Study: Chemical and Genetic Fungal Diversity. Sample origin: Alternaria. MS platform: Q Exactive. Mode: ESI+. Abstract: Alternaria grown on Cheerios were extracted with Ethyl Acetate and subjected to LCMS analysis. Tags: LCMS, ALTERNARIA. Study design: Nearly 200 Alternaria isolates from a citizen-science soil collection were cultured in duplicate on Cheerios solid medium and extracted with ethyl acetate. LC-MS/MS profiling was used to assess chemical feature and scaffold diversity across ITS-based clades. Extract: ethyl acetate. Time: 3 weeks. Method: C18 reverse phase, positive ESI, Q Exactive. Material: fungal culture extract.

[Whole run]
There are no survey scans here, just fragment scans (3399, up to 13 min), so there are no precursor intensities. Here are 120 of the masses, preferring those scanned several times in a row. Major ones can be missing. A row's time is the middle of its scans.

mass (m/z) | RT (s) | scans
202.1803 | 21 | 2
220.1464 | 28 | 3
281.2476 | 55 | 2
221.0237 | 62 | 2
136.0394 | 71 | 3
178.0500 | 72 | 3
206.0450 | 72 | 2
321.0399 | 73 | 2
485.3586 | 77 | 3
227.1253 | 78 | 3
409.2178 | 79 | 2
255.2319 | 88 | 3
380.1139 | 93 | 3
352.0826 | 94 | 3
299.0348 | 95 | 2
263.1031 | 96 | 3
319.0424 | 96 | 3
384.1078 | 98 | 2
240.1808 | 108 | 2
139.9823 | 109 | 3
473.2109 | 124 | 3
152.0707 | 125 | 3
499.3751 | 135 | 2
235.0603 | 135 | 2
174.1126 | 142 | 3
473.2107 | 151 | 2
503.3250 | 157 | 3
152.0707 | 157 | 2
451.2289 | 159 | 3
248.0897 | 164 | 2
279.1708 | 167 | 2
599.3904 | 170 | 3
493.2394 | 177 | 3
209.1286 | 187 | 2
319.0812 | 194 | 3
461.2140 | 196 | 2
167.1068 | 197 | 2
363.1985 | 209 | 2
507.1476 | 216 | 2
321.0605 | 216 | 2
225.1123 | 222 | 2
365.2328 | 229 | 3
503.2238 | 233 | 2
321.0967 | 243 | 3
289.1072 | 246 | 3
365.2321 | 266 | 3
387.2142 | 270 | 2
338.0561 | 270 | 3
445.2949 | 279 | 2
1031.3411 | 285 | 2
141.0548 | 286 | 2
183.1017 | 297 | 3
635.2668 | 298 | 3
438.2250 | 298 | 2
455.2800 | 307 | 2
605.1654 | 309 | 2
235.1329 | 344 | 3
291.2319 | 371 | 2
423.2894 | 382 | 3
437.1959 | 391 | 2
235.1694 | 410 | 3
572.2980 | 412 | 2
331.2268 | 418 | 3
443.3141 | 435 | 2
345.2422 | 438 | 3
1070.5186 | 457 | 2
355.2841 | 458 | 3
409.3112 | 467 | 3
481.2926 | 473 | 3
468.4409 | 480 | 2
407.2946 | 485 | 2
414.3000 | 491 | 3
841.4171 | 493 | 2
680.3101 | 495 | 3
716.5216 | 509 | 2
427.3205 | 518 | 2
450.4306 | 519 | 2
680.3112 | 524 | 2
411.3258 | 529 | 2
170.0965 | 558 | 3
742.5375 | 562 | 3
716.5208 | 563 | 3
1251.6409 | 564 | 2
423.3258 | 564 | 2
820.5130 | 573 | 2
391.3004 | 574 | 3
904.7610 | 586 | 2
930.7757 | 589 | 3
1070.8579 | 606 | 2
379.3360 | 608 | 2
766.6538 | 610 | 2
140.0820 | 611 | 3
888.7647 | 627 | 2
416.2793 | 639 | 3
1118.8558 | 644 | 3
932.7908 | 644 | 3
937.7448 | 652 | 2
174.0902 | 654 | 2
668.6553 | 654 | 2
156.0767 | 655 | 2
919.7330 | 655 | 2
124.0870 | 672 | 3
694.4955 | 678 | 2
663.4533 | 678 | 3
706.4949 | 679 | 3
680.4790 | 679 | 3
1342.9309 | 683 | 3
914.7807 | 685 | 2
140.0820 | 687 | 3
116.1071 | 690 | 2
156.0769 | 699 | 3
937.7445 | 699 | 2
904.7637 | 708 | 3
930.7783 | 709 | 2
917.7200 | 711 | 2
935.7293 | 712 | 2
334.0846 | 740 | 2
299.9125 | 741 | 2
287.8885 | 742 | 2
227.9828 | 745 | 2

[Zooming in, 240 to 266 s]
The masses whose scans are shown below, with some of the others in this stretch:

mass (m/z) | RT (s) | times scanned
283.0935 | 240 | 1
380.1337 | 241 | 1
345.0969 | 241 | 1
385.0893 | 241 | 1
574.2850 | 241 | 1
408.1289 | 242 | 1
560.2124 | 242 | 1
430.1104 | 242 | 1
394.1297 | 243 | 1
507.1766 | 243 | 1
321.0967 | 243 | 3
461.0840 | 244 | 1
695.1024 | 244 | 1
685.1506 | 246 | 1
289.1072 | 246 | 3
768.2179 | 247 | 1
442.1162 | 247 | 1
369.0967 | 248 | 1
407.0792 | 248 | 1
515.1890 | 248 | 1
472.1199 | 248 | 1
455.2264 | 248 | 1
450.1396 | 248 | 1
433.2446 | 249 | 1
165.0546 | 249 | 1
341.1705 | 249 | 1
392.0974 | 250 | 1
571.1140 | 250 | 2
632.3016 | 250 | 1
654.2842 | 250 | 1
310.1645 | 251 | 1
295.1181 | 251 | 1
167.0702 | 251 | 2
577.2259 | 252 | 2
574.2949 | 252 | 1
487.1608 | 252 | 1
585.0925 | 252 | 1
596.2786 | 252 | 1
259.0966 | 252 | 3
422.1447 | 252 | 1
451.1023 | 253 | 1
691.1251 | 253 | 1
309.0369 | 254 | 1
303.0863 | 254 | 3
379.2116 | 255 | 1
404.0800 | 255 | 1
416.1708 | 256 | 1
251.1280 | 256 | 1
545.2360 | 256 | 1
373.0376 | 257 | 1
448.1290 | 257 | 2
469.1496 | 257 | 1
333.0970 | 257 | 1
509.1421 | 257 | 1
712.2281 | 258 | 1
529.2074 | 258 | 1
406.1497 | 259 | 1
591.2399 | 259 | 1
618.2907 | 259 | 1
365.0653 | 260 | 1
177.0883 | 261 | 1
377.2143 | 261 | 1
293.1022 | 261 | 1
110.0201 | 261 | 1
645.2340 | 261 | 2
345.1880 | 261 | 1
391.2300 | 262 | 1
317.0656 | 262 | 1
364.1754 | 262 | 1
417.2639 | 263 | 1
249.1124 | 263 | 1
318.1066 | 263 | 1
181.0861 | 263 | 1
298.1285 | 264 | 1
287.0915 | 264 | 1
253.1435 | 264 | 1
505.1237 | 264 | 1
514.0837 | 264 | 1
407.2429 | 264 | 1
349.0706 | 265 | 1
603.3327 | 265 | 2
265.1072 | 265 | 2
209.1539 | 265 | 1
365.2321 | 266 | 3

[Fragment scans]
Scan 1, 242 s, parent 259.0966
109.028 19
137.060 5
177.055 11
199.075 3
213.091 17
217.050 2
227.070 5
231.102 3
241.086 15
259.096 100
The ion is C15H15O4+. Confidence 1.00.
Peaks: 109.028 C6H5O2+ loss of C9H10O2 | 137.060 C8H9O2+ loss of C7H6O2 | 177.055 C10H9O3+ loss of C5H6O | 199.075 C13H11O2+ loss of C2H4O2 | 213.091 C14H13O2+ loss of CH2O2 | 217.050 C12H9O4+ loss of C3H6 | 227.070 C14H11O3+ loss of CH4O | 231.102 C14H15O3+ loss of CO | 241.086 C15H13O3+ loss of H2O | 259.096 precursor

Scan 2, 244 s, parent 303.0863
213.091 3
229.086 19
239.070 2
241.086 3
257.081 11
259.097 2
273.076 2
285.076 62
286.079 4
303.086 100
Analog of (R)Semivioxanthin (COc1cc(O)c2c(O)c3c(cc2c1)CC(C)OC3=O); mass difference +27.9949, +CO. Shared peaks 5, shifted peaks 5. Likely C16H14O6, observed as [M+H]+. The scaffold is a hypothesis.
Peaks: 229.086 C14H13O3+ loss of C2H2O3 | 239.070 C15H11O3+ loss of CH2O2 + H2O | 257.081 C15H13O4+ loss of CH2O2 | 285.076 C16H13O5+ loss of H2O | 303.086 precursor

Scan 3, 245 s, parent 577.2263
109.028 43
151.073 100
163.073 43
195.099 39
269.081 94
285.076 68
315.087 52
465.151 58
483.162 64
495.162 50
Small ions: 109.028 C6H5O2+.

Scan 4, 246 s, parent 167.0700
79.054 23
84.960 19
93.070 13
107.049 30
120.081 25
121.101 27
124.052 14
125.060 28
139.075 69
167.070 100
The ion is best explained as C9H11O3+.
Peaks: 79.054 C6H7+ loss of C3H4O3 | 93.070 C7H9+ loss of C2H2O3 | 107.049 C7H7O+ loss of C2H4O2 | 124.052 C7H8O2+• | 125.060 C7H9O2+ loss of C2H2O | 139.075 C8H11O2+ loss of CO | 167.070 precursor

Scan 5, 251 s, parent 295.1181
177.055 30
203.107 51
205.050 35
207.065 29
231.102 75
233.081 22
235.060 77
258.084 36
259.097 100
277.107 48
C15H18O6, [M+H]+: 3-(2,4-dihydroxypentyl)-8-hydroxy-6-methoxyisochromen-1-one or an isomer (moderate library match). COc1cc(O)c2c(=O)oc(CC(O)CC(C)O)cc2c1.
Peaks: 177.055 C10H9O3+ loss of C5H10O3 | 203.107 C13H15O2+ loss of C2H4O4 | 205.050 C11H9O4+ loss of C4H10O2 | 207.065 C11H11O4+ loss of C4H8O2 | 231.102 C14H15O3+ loss of CH2O2 + H2O | 233.081 C13H13O4+ loss of C2H6O2 | 235.060 C12H11O5+ loss of C3H8O | 259.097 C15H15O4+ loss of 2 H2O | 277.107 C15H17O5+ loss of H2O

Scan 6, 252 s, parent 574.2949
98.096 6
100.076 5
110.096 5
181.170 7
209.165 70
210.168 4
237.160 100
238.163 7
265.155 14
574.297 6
Small ions: 100.076 C5H10NO+, 98.096 C6H12N+.

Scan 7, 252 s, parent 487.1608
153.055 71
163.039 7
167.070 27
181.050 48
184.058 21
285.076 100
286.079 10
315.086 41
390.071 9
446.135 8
Small ions: 167.070 C9H11O3+, 153.055 C8H9O3+.

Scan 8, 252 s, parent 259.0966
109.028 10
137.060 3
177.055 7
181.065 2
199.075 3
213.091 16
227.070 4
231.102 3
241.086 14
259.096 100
The ion is C15H15O4+. Confidence 1.00.
Peaks: 109.028 C6H5O2+ loss of C9H10O2 | 137.060 C8H9O2+ loss of C7H6O2 | 177.055 C10H9O3+ loss of C5H6O | 181.065 C13H9O+ loss of C2H6O3 | 199.075 C13H11O2+ loss of C2H4O2 | 213.091 C14H13O2+ loss of CH2O2 | 227.070 C14H11O3+ loss of CH4O | 231.102 C14H15O3+ loss of CO | 241.086 C15H13O3+ loss of H2O | 259.096 precursor

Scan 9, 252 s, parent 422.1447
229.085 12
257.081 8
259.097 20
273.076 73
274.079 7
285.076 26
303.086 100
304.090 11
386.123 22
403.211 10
Likely formula C20H23NO9 ([M+H]+, ion C20H24NO9+). Confidence 0.96. Likely class: Benzene and substituted derivatives.
Peaks: 229.085 C14H13O3+ loss of C6H11NO6 | 257.081 C15H13O4+ loss of C5H11NO5 | 259.097 C15H15O4+ loss of C5H9NO5 | 273.076 C15H13O5+ loss of C5H11NO4 | 285.076 C16H13O5+ loss of C4H11NO4 | 303.086 C16H15O6+ loss of C4H9NO3 | 386.123 C20H20NO7+ loss of 2 H2O
Candidates for C20H23NO9 [M+H]+, with the chance of each: 12% COc1cc(O)c(Oc2cc(C)cc(O)c2C(=O)NC(C(=O)O)C(C)O)c(CO)c1 (in silico) | 88% none of these

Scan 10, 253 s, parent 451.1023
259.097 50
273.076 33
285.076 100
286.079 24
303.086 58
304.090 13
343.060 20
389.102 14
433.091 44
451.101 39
Tentative composition C24H19O9+. Confidence 0.84.
Peaks: 273.076 C15H13O5+ loss of C9H6O4 | 285.076 C16H13O5+ loss of C8H6O4 | 303.086 C16H15O6+ loss of C8H4O3 | 343.060 C21H11O5+ loss of C3H8O4 | 389.102 C23H17O6+ loss of CH2O3 | 433.091 C24H17O8+ loss of H2O | 451.101 precursor

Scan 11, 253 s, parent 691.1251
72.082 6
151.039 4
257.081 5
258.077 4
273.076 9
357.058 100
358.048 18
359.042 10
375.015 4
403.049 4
Tentative composition C32H28NaO16+. Another ion of the same compound would help confirm this. Confidence 0.63.
Peaks: 151.039 C8H7O3+ | 257.081 C15H13O4+ | 273.076 C15H13O5+ | 357.058 C16H14NaO8+ | 403.049 C13H16NaO13+

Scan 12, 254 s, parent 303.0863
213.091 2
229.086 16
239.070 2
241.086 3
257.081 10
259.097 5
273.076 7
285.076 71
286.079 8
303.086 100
The ion is C16H15O6+. Confidence 1.00.
Peaks: 229.086 C14H13O3+ loss of C2H2O3 | 257.081 C15H13O4+ loss of CH2O2 | 259.097 C15H15O4+ loss of CO2 | 273.076 C15H13O5+ loss of CH2O | 285.076 C16H13O5+ loss of H2O | 303.086 precursor

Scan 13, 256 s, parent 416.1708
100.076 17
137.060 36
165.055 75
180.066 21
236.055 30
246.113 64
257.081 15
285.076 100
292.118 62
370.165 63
Likely formula C22H25NO7 ([M+H]+, ion C22H26NO7+). Confidence 0.95.
Peaks: 100.076 C5H10NO+ | 137.060 C8H9O2+ | 165.055 C9H9O3+ | 180.066 C9H10NO3+ | 236.055 C11H10NO5+ loss of C11H16O2 | 246.113 C14H16NO3+ loss of C8H10O4 | 257.081 C15H13O4+ loss of C7H13NO3 | 285.076 C16H13O5+ loss of C6H13NO2 | 292.118 C15H18NO5+ loss of C7H8O2 | 370.165 C21H24NO5+ loss of CH2O2

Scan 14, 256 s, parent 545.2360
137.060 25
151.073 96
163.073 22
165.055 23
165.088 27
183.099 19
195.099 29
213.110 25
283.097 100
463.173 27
Formula candidates: C27H38NaO10+, score 0.34. Small ions: 137.060 C8H9O2+.

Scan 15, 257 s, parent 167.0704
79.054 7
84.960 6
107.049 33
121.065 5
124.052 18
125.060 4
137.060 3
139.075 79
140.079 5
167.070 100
The ion is C9H11O3+. Confidence 1.00.
Peaks: 79.054 C6H7+ loss of C3H4O3 | 107.049 C7H7O+ loss of C2H4O2 | 121.065 C8H9O+ loss of CH2O2 | 124.052 C7H8O2+• | 125.060 C7H9O2+ loss of C2H2O | 139.075 C8H11O2+ loss of CO | 167.070 precursor

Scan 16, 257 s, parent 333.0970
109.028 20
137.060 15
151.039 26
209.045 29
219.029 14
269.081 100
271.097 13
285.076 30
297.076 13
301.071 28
The ion is C17H17O7+. Confidence 1.00.
Peaks: 109.028 C6H5O2+ | 137.060 C8H9O2+ loss of C9H8O5 | 151.039 C8H7O3+ loss of C9H10O4 | 209.045 C10H9O5+ loss of C7H8O2 | 219.029 C11H7O5+ loss of C6H10O2 | 269.081 C16H13O4+ loss of CH2O2 + H2O | 271.097 C16H15O4+ loss of CH2O3 | 285.076 C16H13O5+ loss of CH4O2 | 297.076 C17H13O5+ loss of 2 H2O | 301.071 C16H13O6+ loss of CH4O

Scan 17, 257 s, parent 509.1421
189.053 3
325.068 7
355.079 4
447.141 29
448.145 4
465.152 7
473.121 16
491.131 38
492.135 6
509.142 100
Likely formula C25H26O10 ([M+Na]+, ion C25H26NaO10+). Confidence 0.92.
Peaks: 189.053 C9H10NaO3+ | 325.068 C16H14NaO6+ loss of C9H12O4 | 355.079 C17H16NaO7+ loss of C8H10O3 | 447.141 C24H24NaO7+ loss of CH2O3 | 465.152 C24H26NaO8+ loss of CO2 | 491.131 C25H24NaO9+ loss of H2O | 509.142 precursor

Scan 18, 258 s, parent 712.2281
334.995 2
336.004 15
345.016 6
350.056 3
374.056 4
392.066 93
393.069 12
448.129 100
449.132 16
Formula candidates: C37H40NNaO10P+, score 0.12.

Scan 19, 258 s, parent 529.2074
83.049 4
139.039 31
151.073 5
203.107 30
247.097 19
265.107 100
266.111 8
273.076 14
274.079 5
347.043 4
The ion is C28H33O10+. Confidence 0.99.
Peaks: 83.049 C5H7O+ | 139.039 C7H7O3+ | 203.107 C13H15O2+ | 247.097 C14H15O4+ | 265.107 C14H17O5+ | 273.076 C15H13O5+

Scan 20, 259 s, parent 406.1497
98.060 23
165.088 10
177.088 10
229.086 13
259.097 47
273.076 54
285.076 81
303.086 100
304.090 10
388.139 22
Likely formula C20H23NO8 ([M+H]+, ion C20H24NO8+). Confidence 1.00.
Peaks: 98.060 C5H8NO+ | 229.086 C14H13O3+ loss of C6H11NO5 | 259.097 C15H15O4+ loss of C5H9NO4 | 273.076 C15H13O5+ loss of C5H11NO3 | 285.076 C16H13O5+ loss of C4H11NO3 | 303.086 C16H15O6+ loss of C4H9NO2 | 388.139 C20H22NO7+ loss of H2O
Candidates for C20H23NO8 [M+H]+, with the chance of each: 18% COc1cc(O)c(Oc2cc(C)cc(O)c2C(=O)NCCCC(=O)O)c(CO)c1 (in silico) | 82% none of these

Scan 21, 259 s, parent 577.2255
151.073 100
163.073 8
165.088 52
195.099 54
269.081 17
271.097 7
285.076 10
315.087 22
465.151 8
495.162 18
Tentative composition C24H42KO13+. Another ion of the same compound would help confirm this. Some main peaks are unassigned, so the spectrum may be mixed.

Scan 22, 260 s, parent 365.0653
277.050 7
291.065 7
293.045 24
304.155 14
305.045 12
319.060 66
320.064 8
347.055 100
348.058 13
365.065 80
Likely formula C20H12O7 ([M+H]+, ion C20H13O7+). Confidence 0.96.
Peaks: 277.050 C17H9O4+ loss of C3H4O3 | 291.065 C18H11O4+ loss of C2H2O3 | 293.045 C17H9O5+ loss of C3H4O2 | 319.060 C19H11O5+ loss of CH2O2 | 347.055 C20H11O6+ loss of H2O | 365.065 precursor

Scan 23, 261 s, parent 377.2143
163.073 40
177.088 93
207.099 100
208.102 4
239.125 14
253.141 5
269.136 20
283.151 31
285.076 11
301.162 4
C14H28N6O6, [M+H]+, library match (level 2). SMILES COCN(CO)c1nc(N(COC)COC)nc(N(COC)COC)n1.
Peaks: 163.073 C6H7N6+ | 177.088 C7H9N6+ | 207.099 C8H11N6O+ | 283.151 C11H19N6O3+ | 301.162 C11H21N6O4+ loss of C3H8O2

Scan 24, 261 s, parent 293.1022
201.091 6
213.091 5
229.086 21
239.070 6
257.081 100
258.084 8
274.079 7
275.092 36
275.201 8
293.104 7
Tentative: Altenuene (C15H16O6, [M+H]+), COc1cc(O)c2c(c1)C1=CC(O)C(O)CC1(C)OC2=O, or a close isomer.
Peaks: 213.091 C14H13O2+ loss of CH4O4 | 229.086 C14H13O3+ loss of CH2O2 + H2O | 239.070 C15H11O3+ loss of 3 H2O | 257.081 C15H13O4+ loss of 2 H2O | 275.092 C15H15O5+ loss of H2O | 293.104 precursor

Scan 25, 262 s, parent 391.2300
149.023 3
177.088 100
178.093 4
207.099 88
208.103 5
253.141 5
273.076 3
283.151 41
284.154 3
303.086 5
[M+H]+, C15H30N6O6, COCN(COC)c1nc(N(COC)COC)nc(N(COC)COC)n1, Hexa(methoxymethyl)melamine [level 2].
Peaks: 177.088 C7H9N6+ | 207.099 C8H11N6O+

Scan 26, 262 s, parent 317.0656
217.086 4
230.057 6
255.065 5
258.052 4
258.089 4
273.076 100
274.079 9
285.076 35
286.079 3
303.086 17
The ion is C16H13O7+. Confidence 1.00.
Peaks: 217.086 C13H13O3+ loss of C3O4 | 255.065 C15H11O4+ loss of CH2O3 | 273.076 C15H13O5+ loss of CO2

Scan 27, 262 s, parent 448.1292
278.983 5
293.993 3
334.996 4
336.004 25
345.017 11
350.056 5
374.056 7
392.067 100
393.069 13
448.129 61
Reads as metal adduct ion. Confidence 0.50.

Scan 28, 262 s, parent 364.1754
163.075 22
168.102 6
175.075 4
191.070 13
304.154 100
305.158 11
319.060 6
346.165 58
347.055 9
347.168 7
Likely formula C19H25NO6 ([M+H]+, ion C19H26NO6+). Confidence 0.95.
Peaks: 163.075 C10H11O2+ | 168.102 C9H14NO2+ loss of C10H12O4 | 191.070 C11H11O3+ loss of C8H15NO3 | 304.154 C17H22NO4+ loss of C2H4O2 | 346.165 C19H24NO5+ loss of H2O

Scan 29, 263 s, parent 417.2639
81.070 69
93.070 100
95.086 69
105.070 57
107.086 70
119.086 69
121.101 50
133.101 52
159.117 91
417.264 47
Likely formula C25H36O5 ([M+H]+, ion C25H37O5+). Confidence 0.76.
Peaks: 81.070 C6H9+ | 93.070 C7H9+ | 95.086 C7H11+ | 105.070 C8H9+ | 107.086 C8H11+ | 119.086 C9H11+ | 121.101 C9H13+ | 133.101 C10H13+ | 159.117 C12H15+ | 417.264 precursor

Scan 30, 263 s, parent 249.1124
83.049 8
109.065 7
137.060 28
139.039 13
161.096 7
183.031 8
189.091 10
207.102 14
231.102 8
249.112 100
Likely formula C14H16O4 ([M+H]+, ion C14H17O4+). Confidence 0.80.
Peaks: 83.049 C5H7O+ loss of C9H10O3 | 109.065 C7H9O+ loss of C7H8O3 | 137.060 C8H9O2+ loss of C6H8O2 | 139.039 C7H7O3+ loss of C7H10O | 161.096 C11H13O+ loss of C3H4O3 | 189.091 C12H13O2+ loss of C2H4O2 | 207.102 C12H15O3+ loss of C2H2O | 231.102 C14H15O3+ loss of H2O | 249.112 precursor
Candidates for C14H16O4 [M+H]+, with the chance of each: 7% nigerapyrone D, COc1cc(C=CC(C)=CC(C)=O)oc(=O)c1C | 3% COc1cc(=O)oc(C=CC(C)=CC(C)=O)c1C (in silico) | 90% none of these

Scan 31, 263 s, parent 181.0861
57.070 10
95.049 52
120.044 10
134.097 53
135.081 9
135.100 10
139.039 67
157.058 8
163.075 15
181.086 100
Likely formula C10H12O3 ([M+H]+, ion C10H13O3+). Confidence 0.76.
Peaks: 57.070 C4H9+ loss of C6H4O3 | 95.049 C6H7O+ loss of C4H6O2 | 135.081 C9H11O+ loss of CH2O2 | 139.039 C7H7O3+ loss of C3H6 | 163.075 C10H11O2+ loss of H2O | 181.086 precursor

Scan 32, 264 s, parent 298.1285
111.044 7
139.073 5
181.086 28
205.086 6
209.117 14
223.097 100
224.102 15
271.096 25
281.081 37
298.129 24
Tentative composition C14H20NO6+. Confidence 0.81.
Peaks: 111.044 C6H7O2+ loss of C8H13NO4 | 181.086 C10H13O3+ loss of C4H7NO3 | 205.086 C12H13O3+ loss of C2H7NO3 | 209.117 C12H17O3+ loss of C2H3NO3 | 223.097 C12H15O4+ loss of C2H5NO2 | 298.129 precursor

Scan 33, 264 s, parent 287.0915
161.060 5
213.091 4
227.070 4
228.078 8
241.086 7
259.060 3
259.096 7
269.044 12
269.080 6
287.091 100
Likely formula C16H14O5 ([M+H]+, ion C16H15O5+). Confidence 0.84.
Peaks: 161.060 C10H9O2+ loss of C6H6O3 | 213.091 C14H13O2+ loss of C2H2O3 | 227.070 C14H11O3+ loss of C2H4O2 | 228.078 C14H12O3+• | 241.086 C15H13O3+ loss of CH2O2 | 259.060 C14H11O5+ loss of C2H4 | 259.096 C15H15O4+ loss of CO | 269.080 C16H13O4+ loss of H2O | 287.091 precursor
Candidates for C16H14O5 [M+H]+, with the chance of each: 6% COc1cccc2c1C(=O)OCc1cc(C)cc(O)c1O2 | 4% COc1cc(O)cc2c1OC(=O)c1c(O)cc(C)cc1C2 | 90% none of these

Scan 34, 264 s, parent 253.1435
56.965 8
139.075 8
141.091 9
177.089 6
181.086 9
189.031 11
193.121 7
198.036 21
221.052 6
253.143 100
Likely formula C14H20O4 ([M+H]+, ion C14H21O4+).

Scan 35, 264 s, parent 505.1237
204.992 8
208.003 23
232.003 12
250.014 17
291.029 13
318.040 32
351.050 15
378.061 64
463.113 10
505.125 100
Losses from the precursor: C2H2O to 463.113.

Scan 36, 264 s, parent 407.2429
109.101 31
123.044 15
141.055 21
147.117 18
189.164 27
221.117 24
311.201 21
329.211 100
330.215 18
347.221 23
Likely formula C23H34O6 ([M+H]+, ion C23H35O6+). Confidence 0.94. Likely class: Prenol lipids.
Peaks: 109.101 C8H13+ | 123.044 C7H7O2+ | 141.055 C7H9O3+ | 147.117 C11H15+ | 189.164 C14H21+ | 221.117 C13H17O3+ loss of C10H18O3 | 311.201 C21H27O2+ | 329.211 C21H29O3+ loss of C2H6O3 | 347.221 C21H31O4+ loss of C2H4O2

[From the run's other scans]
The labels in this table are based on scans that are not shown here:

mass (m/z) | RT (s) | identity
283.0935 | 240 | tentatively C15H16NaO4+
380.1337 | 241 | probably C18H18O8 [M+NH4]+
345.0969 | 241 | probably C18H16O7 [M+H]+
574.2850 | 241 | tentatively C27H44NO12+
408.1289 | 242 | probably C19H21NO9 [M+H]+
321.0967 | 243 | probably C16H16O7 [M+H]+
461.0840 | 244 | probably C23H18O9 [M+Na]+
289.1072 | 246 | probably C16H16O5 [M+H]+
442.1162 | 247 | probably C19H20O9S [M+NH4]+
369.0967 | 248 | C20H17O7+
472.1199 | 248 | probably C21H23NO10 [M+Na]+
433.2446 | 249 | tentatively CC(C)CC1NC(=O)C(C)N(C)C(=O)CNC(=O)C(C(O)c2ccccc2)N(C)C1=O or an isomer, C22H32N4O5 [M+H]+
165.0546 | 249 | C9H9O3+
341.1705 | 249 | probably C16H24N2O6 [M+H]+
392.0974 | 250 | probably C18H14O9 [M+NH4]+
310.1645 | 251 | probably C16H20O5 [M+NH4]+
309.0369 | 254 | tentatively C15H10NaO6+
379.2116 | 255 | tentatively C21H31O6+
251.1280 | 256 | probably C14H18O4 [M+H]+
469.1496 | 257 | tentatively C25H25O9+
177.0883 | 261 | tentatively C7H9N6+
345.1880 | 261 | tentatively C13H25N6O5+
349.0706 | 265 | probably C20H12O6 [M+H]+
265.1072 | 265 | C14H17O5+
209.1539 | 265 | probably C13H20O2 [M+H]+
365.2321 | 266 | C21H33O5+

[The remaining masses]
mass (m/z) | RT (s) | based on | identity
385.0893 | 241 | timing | probably [M+Na]+ of the molecule that gives 380.1337 (C18H18O8)
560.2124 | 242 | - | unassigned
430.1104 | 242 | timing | probably [M+Na]+ of the molecule that gives 408.1289 (C19H21NO9)
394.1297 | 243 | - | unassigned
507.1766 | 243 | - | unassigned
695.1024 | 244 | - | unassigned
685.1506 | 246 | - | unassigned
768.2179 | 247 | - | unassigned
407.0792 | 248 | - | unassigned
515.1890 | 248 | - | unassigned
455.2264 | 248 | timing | probably [M+Na]+ of the molecule that gives 433.2446 (C22H32N4O5)
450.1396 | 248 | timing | probably [M+H]+ of the molecule that gives 472.1199 (C21H23NO10)
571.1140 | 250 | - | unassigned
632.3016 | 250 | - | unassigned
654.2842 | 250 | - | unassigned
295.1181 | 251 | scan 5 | tentatively 3-(2,4-dihydroxypentyl)-8-hydroxy-6-methoxyisochromen-1-one or an isomer, C15H18O6 [M+H]+
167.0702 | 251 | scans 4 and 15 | C9H11O3+
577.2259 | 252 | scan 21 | tentatively C24H42KO13+ (the spectrum may be mixed)
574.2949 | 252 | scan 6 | unassigned
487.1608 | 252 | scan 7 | unassigned
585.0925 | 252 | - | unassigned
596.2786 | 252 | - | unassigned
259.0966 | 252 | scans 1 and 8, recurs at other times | C15H15O4+ (perhaps background, or a peak's tail)
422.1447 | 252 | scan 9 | probably C20H23NO9 [M+H]+
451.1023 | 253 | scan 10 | tentatively C24H19O9+
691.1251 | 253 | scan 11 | tentatively C32H28NaO16+
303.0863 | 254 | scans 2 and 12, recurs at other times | probably C16H14O6 [M+H]+ (perhaps background, or a peak's tail)
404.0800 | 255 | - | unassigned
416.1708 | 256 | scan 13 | probably C22H25NO7 [M+H]+
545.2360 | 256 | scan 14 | unassigned
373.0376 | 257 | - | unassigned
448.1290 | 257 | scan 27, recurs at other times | probably a metal adduct ion (perhaps background, or a peak's tail)
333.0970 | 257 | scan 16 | C17H17O7+
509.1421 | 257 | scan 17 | probably C25H26O10 [M+Na]+
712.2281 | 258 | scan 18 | unassigned
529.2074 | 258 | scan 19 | C28H33O10+
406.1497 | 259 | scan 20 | probably C20H23NO8 [M+H]+
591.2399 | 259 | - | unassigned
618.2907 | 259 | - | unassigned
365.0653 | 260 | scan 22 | probably C20H12O7 [M+H]+
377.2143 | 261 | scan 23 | putatively COCN(CO)c1nc(N(COC)COC)nc(N(COC)COC)n1, C14H28N6O6 [M+H]+, usually a lab contaminant
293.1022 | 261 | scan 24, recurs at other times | tentatively Altenuene or an isomer, C15H16O6 [M+H]+ (perhaps background, or a peak's tail)
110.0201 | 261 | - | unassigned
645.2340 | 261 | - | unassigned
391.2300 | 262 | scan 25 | putatively Hexa(methoxymethyl)melamine, C15H30N6O6 [M+H]+, usually a lab contaminant
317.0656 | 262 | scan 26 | C16H13O7+
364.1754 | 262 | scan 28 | probably C19H25NO6 [M+H]+
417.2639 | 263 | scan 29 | probably C25H36O5 [M+H]+
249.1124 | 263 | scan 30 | probably C14H16O4 [M+H]+
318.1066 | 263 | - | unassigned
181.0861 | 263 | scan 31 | probably C10H12O3 [M+H]+
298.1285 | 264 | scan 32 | tentatively C14H20NO6+
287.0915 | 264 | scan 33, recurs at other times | probably C16H14O5 [M+H]+ (perhaps background, or a peak's tail)
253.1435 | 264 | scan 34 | probably C14H20O4 [M+H]+
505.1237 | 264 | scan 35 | unassigned
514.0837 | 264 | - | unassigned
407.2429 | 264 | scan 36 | probably C23H34O6 [M+H]+
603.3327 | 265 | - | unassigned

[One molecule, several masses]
- At 241 s, 2 masses probably come from one molecule, C18H18O8: 380.1337 [M+NH4]+ and 385.0893 [M+Na]+.
- At 242 s, 2 masses probably come from one molecule, C19H21NO9: 408.1289 [M+H]+ and 430.1104 [M+Na]+.
- At 248 s, 2 masses probably come from one molecule, C21H23NO10: 472.1199 [M+Na]+ and 450.1396 [M+H]+.
- At 249 s, 2 masses probably come from one molecule, tentatively CC(C)CC1NC(=O)C(C)N(C)C(=O)CNC(=O)C(C(O)c2ccccc2)N(C)C1=O or an isomer (C22H32N4O5): 433.2446 [M+H]+ and 455.2264 [M+Na]+.